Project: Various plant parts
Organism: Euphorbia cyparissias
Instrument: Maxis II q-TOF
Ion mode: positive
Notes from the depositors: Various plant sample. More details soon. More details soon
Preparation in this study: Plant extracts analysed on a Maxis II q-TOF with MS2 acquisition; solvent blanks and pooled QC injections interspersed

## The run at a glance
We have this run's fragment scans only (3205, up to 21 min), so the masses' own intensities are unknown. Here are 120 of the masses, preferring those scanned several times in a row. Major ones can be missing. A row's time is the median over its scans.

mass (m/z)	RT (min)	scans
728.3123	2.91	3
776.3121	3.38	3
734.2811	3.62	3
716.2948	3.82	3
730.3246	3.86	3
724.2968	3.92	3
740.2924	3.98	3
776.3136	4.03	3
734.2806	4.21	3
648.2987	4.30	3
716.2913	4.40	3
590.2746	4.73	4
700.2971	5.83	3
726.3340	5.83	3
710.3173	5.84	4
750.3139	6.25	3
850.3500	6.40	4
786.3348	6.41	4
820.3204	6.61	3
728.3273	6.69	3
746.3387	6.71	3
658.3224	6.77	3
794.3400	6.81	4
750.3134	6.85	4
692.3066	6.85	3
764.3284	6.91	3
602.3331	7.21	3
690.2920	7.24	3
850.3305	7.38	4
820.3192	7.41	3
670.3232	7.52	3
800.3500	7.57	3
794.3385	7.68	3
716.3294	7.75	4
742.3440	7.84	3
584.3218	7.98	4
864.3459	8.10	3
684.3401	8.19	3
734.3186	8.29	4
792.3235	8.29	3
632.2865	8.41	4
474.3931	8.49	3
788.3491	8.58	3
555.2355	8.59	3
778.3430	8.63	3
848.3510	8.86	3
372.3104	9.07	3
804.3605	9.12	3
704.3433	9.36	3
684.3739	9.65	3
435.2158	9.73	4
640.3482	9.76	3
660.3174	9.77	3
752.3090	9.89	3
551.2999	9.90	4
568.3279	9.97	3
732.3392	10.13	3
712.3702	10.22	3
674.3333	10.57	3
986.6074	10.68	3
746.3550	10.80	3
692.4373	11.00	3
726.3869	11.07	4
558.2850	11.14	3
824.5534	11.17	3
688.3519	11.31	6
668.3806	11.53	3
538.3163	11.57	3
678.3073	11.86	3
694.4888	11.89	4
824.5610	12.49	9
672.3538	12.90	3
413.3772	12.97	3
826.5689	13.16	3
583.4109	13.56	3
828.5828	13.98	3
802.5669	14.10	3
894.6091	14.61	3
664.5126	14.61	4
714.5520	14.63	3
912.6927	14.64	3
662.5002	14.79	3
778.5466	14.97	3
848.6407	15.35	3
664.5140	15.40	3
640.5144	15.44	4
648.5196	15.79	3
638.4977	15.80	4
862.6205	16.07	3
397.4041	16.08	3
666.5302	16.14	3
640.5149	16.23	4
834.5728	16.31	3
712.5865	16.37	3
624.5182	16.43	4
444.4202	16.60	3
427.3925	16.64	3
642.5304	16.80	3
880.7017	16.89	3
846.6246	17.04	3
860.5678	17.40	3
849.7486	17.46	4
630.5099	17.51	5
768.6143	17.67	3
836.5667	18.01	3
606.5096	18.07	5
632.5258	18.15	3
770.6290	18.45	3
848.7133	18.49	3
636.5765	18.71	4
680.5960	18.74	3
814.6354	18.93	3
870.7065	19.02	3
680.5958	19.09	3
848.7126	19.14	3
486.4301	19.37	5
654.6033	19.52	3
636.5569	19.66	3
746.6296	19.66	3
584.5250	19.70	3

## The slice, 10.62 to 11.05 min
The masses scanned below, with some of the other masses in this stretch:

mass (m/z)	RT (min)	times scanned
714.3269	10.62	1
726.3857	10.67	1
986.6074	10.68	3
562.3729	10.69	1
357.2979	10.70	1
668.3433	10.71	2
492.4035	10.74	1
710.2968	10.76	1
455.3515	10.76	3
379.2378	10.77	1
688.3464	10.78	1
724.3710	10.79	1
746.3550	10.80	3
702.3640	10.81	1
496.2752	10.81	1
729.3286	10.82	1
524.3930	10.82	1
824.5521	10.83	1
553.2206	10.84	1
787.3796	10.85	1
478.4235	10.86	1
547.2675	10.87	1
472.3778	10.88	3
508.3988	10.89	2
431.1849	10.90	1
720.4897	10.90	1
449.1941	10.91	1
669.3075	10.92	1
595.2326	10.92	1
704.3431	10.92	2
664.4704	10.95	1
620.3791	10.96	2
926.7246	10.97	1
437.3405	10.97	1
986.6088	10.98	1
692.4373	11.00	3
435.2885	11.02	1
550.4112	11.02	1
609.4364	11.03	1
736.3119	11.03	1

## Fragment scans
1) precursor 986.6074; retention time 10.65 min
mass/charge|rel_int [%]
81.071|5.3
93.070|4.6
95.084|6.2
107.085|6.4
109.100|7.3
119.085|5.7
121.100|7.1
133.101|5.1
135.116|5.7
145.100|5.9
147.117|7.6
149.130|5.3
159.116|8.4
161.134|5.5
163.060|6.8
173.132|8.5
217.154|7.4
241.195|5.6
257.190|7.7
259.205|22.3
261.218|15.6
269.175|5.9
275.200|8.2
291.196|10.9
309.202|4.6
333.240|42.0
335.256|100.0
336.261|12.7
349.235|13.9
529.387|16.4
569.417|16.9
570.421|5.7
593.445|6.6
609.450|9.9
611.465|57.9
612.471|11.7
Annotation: Low-mass fragments fit 147.117 C11H15+, 133.101 C10H13+, 81.071 C6H9+. Formula: undetermined. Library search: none.

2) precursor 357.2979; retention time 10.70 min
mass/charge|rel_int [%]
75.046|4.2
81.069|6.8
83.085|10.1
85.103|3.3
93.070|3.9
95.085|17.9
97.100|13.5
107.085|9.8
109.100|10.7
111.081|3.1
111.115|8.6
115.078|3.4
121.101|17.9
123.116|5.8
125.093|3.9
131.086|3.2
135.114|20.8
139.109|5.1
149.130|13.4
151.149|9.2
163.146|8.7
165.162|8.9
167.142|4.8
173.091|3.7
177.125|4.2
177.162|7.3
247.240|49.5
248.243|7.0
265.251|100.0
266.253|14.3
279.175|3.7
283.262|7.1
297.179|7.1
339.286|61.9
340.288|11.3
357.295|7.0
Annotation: Tentative composition C21H41O4+. This ion alone may not settle the call. Estimated probability 0.82.

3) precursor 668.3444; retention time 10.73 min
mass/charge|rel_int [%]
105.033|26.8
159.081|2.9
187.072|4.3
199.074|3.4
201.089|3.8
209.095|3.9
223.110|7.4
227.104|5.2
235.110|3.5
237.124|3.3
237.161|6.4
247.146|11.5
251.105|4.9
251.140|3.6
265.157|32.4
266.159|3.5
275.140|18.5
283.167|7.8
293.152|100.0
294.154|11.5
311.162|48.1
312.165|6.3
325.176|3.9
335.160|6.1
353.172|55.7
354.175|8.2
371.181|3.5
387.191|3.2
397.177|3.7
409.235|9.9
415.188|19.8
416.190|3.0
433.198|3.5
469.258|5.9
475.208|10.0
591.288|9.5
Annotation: Assigned ions: 353.172 C22H25O4+, 311.162 C20H23O3+, 293.152 C20H21O2+. Tentative composition C37H50NO10+. Estimated probability 0.56.

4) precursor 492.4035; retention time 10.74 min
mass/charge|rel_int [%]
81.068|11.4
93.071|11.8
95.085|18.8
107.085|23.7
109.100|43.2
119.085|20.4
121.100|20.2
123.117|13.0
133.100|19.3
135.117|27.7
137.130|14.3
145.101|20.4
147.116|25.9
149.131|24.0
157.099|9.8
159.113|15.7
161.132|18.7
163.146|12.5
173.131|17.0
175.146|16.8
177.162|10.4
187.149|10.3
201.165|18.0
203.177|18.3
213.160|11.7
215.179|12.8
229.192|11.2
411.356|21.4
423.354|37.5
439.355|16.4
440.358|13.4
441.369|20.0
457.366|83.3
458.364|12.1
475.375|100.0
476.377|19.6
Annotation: Assigned product ions: 475.375 C30H51O4+, 457.366 C30H49O3+. Tentative composition C30H54NO4+. Estimated probability 0.84.

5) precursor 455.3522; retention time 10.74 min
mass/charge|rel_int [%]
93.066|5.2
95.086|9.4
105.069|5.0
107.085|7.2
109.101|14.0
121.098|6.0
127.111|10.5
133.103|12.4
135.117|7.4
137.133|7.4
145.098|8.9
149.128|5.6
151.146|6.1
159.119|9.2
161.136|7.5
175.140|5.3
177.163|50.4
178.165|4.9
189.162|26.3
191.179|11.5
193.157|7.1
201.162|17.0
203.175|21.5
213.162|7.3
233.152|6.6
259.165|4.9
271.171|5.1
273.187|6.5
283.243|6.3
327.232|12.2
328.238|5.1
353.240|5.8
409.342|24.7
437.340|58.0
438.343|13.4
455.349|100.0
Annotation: Assigned product ions: 437.340 C30H45O2+, 189.162 C14H21+, 177.163 C13H21+. Ion formula C30H47O3+; adduct and structure open. Estimated probability 1.00. Class: Prenol lipids.

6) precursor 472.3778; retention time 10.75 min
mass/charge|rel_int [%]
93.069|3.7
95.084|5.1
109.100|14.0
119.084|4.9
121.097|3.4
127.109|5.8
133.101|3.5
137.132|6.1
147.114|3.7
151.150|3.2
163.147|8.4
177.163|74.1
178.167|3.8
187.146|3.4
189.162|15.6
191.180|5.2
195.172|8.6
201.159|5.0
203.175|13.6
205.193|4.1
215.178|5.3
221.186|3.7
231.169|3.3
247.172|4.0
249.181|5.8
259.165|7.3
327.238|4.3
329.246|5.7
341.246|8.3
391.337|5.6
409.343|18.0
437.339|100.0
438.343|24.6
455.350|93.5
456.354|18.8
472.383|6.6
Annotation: Fragment formulas: 455.350 C30H47O3+, 437.339 C30H45O2+. Ion C30H50NO3+, likely [M+NH4]+ of C30H46O3; structure open. Estimated probability 0.98.

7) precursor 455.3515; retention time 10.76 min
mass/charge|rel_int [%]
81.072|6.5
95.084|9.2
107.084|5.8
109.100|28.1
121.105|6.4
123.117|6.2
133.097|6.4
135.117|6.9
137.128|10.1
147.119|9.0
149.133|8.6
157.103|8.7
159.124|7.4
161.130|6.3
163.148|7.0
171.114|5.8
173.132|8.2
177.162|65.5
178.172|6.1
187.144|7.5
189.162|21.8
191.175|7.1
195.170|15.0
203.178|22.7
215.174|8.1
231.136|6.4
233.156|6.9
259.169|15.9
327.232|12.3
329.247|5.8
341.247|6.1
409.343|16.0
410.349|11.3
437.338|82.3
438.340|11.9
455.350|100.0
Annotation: Ion formula C30H47O3+; adduct and structure open. This scan alone may not settle the call.

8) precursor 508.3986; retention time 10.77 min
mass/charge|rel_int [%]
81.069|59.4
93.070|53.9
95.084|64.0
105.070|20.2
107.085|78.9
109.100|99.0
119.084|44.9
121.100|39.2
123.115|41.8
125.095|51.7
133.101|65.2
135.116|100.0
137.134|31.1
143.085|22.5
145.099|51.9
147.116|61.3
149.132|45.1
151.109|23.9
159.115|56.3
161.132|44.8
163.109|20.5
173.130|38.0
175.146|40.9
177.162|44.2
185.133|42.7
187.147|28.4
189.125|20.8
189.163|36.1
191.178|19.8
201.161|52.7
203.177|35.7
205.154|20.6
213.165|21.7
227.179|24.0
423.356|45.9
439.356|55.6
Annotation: Peaks explained: 135.116 C10H15+, 133.101 C10H13+, 109.100 C8H13+, 107.085 C8H11+. Ion C30H54NO5+, likely [M+NH4]+ of C30H50O5; structure open. Estimated probability 0.96.

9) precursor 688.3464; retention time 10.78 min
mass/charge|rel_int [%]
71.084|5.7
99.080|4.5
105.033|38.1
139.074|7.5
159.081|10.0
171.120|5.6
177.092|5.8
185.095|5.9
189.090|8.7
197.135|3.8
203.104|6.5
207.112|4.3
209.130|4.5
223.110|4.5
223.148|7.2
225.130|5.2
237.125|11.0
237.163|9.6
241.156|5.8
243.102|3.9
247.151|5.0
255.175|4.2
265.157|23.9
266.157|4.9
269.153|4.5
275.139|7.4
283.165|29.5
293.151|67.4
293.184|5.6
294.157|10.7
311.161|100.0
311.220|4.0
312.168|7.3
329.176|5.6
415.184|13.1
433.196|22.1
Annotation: Ion C40H50NO9+, likely [M+NH4]+ of C40H46O9; structure open.

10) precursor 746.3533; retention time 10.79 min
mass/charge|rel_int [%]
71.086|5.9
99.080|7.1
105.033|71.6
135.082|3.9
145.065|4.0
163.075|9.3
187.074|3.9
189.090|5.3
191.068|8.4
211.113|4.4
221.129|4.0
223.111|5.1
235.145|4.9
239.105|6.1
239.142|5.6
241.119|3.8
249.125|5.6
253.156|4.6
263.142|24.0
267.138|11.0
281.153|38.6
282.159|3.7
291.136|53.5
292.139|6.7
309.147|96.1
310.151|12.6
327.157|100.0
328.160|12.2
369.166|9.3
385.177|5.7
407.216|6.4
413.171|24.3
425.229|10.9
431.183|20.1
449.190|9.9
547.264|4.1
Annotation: Ion formula C42H52NO11+; adduct and structure open. Estimated probability 0.99.

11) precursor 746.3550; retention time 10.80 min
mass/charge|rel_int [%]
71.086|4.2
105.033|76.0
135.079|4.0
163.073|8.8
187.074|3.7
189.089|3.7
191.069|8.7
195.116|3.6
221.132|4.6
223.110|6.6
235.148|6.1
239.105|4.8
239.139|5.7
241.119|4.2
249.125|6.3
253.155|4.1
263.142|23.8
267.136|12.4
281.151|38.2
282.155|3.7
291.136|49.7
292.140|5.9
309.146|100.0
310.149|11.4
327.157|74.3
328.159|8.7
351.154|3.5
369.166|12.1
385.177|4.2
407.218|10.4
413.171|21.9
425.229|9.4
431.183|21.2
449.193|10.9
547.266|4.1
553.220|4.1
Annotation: Peaks explained: 327.157 C20H23O4+, 309.146 C20H21O3+, 105.033 C7H5O+. Ion C42H52NO11+, likely [M+NH4]+ of C42H48O11; structure open. Estimated probability 0.98.

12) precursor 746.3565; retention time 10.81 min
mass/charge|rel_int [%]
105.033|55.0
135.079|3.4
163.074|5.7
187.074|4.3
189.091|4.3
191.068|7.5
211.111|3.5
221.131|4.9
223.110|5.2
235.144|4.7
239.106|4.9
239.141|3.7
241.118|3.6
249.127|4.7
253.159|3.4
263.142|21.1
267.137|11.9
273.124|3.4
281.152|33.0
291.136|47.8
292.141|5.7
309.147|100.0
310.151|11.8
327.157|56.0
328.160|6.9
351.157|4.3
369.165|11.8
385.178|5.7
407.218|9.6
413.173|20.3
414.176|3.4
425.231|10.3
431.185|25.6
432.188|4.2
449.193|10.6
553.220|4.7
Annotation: Assigned product ions: 327.157 C20H23O4+, 309.147 C20H21O3+, 105.033 C7H5O+. Ion C42H52NO11+, likely [M+NH4]+ of C42H48O11; structure open. Estimated probability 0.98.

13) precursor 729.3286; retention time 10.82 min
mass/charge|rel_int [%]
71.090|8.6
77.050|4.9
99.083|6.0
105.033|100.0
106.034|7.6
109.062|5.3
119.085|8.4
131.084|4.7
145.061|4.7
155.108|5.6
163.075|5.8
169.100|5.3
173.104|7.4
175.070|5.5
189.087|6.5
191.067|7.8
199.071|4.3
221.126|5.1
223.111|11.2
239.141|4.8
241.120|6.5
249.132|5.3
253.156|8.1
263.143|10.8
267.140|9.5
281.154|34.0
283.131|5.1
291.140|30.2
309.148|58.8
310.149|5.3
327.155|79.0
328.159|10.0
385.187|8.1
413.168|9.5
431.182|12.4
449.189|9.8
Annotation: Comes out with scan 11, and the two masses fit one molecule, C42H48O11, as [M+NH4]+ there and [M+H]+ here. The ion is then C42H49O11+.

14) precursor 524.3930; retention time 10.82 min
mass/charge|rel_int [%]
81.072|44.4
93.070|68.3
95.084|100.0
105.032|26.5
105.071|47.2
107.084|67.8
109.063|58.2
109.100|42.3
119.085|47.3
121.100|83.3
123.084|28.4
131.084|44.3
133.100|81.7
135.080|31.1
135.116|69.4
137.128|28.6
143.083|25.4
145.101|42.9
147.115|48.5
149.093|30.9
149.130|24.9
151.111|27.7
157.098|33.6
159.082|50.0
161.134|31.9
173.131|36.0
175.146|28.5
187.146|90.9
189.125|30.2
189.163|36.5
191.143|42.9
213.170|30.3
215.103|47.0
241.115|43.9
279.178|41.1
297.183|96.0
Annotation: Low-mass fragments fit 161.134 C12H17+, 145.101 C11H13+, 105.071 C8H9+, 93.070 C7H9+. Formula: undetermined. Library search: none.

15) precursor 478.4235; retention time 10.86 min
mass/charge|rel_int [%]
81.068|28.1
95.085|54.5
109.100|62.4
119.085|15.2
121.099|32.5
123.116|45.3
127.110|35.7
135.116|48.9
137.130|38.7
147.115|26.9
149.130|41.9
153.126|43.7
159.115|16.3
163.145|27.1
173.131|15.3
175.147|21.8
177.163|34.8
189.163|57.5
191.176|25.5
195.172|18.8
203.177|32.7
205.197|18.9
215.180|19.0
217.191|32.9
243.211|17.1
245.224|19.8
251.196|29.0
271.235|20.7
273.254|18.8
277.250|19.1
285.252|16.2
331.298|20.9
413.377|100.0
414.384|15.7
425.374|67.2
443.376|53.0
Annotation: Ion formula C30H56NO3+; adduct and structure open. This scan alone may not settle the call.

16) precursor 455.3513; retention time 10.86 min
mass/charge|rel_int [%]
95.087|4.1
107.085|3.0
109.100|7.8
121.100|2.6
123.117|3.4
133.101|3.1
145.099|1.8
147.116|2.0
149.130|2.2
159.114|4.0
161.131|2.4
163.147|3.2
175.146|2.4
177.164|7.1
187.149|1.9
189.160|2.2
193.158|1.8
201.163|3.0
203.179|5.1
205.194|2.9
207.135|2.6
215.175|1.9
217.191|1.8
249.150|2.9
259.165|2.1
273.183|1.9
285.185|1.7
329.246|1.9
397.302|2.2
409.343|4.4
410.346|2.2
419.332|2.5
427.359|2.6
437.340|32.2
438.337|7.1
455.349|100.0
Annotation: Peaks explained: 437.340 C30H45O2+, 177.164 C13H21+, 109.100 C8H13+. Ion formula C30H47O3+; adduct and structure open. Estimated probability 1.00.

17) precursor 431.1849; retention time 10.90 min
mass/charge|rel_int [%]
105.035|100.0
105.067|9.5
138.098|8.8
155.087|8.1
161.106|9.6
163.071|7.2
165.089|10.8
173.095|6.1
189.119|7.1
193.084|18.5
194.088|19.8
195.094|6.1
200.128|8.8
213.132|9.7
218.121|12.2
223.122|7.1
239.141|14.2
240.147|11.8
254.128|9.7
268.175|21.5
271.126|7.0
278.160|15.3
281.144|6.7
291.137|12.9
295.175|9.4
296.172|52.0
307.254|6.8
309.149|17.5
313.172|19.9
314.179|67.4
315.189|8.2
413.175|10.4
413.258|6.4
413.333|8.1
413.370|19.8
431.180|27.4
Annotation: Losses from the precursor: H2O to 413.175. Formula: undetermined. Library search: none.

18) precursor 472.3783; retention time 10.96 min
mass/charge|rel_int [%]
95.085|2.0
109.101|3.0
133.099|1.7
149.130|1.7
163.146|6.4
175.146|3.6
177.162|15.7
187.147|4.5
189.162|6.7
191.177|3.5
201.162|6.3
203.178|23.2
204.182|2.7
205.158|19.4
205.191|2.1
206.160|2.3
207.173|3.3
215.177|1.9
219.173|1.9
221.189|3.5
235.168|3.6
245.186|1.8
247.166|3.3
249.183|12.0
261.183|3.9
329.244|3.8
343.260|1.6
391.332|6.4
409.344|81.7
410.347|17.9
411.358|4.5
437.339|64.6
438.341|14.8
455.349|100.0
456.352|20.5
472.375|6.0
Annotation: Fragments: 455.349 C30H47O3+, 409.344 C29H45O+. Ion C30H50NO3+, likely [M+NH4]+ of C30H46O3; structure open. Estimated probability 0.94.

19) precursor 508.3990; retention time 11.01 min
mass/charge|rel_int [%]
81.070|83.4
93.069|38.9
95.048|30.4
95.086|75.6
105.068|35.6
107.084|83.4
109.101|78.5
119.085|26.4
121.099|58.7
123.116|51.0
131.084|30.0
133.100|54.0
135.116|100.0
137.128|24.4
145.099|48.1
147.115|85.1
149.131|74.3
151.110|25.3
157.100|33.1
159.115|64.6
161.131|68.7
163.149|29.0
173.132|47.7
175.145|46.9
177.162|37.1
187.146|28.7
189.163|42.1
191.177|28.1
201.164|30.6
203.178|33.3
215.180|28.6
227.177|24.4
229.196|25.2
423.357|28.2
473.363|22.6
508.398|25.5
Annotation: Fragment formulas: 135.116 C10H15+, 107.084 C8H11+, 81.070 C6H9+. Ion C30H54NO5+, likely [M+NH4]+ of C30H50O5; structure open. Estimated probability 0.96.

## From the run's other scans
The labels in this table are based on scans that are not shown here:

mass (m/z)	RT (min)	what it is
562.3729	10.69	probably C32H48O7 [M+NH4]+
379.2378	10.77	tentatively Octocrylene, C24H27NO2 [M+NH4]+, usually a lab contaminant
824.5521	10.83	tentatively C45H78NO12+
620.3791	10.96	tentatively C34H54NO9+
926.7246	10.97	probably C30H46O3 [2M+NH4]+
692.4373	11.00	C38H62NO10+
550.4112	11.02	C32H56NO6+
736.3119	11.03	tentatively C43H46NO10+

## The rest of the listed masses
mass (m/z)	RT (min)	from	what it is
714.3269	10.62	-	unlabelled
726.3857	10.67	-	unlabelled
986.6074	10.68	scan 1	unlabelled
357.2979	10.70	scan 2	tentatively C21H41O4+
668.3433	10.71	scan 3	tentatively C37H50NO10+
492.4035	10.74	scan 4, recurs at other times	tentatively C30H54NO4+ (perhaps background, or a peak's tail)
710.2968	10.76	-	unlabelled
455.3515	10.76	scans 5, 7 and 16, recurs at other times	C30H47O3+ (perhaps background, or a peak's tail)
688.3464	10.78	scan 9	probably C40H46O9 [M+NH4]+
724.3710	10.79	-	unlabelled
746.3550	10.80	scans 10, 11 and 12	probably C42H48O11 [M+NH4]+
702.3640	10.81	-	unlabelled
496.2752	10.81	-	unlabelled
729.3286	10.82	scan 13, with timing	probably [M+H]+ of the molecule that gives 746.3550 (C42H48O11)
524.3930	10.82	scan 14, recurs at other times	unlabelled (perhaps background, or a peak's tail)
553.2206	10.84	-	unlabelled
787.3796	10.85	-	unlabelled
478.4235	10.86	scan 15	probably C30H56NO3+
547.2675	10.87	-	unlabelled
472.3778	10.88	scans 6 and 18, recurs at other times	probably C30H46O3 [M+NH4]+ (perhaps background, or a peak's tail)
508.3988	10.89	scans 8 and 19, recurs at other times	probably C30H50O5 [M+NH4]+ (perhaps background, or a peak's tail)
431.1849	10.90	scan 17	unlabelled
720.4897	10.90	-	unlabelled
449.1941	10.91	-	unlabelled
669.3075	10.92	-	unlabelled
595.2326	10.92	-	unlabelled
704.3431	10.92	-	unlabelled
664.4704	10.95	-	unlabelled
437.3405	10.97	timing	probably [M+H-H2O]+ of the molecule that gives 926.7246 (C30H46O3)
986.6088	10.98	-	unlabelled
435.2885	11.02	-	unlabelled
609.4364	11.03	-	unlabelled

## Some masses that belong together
- At 10.80 min, 2 masses probably come from one molecule, C42H48O11: 746.3550 [M+NH4]+ and 729.3286 [M+H]+.
- At 10.97 min, 2 masses probably come from one molecule, C30H46O3: 926.7246 [2M+NH4]+ and 437.3405 [M+H-H2O]+.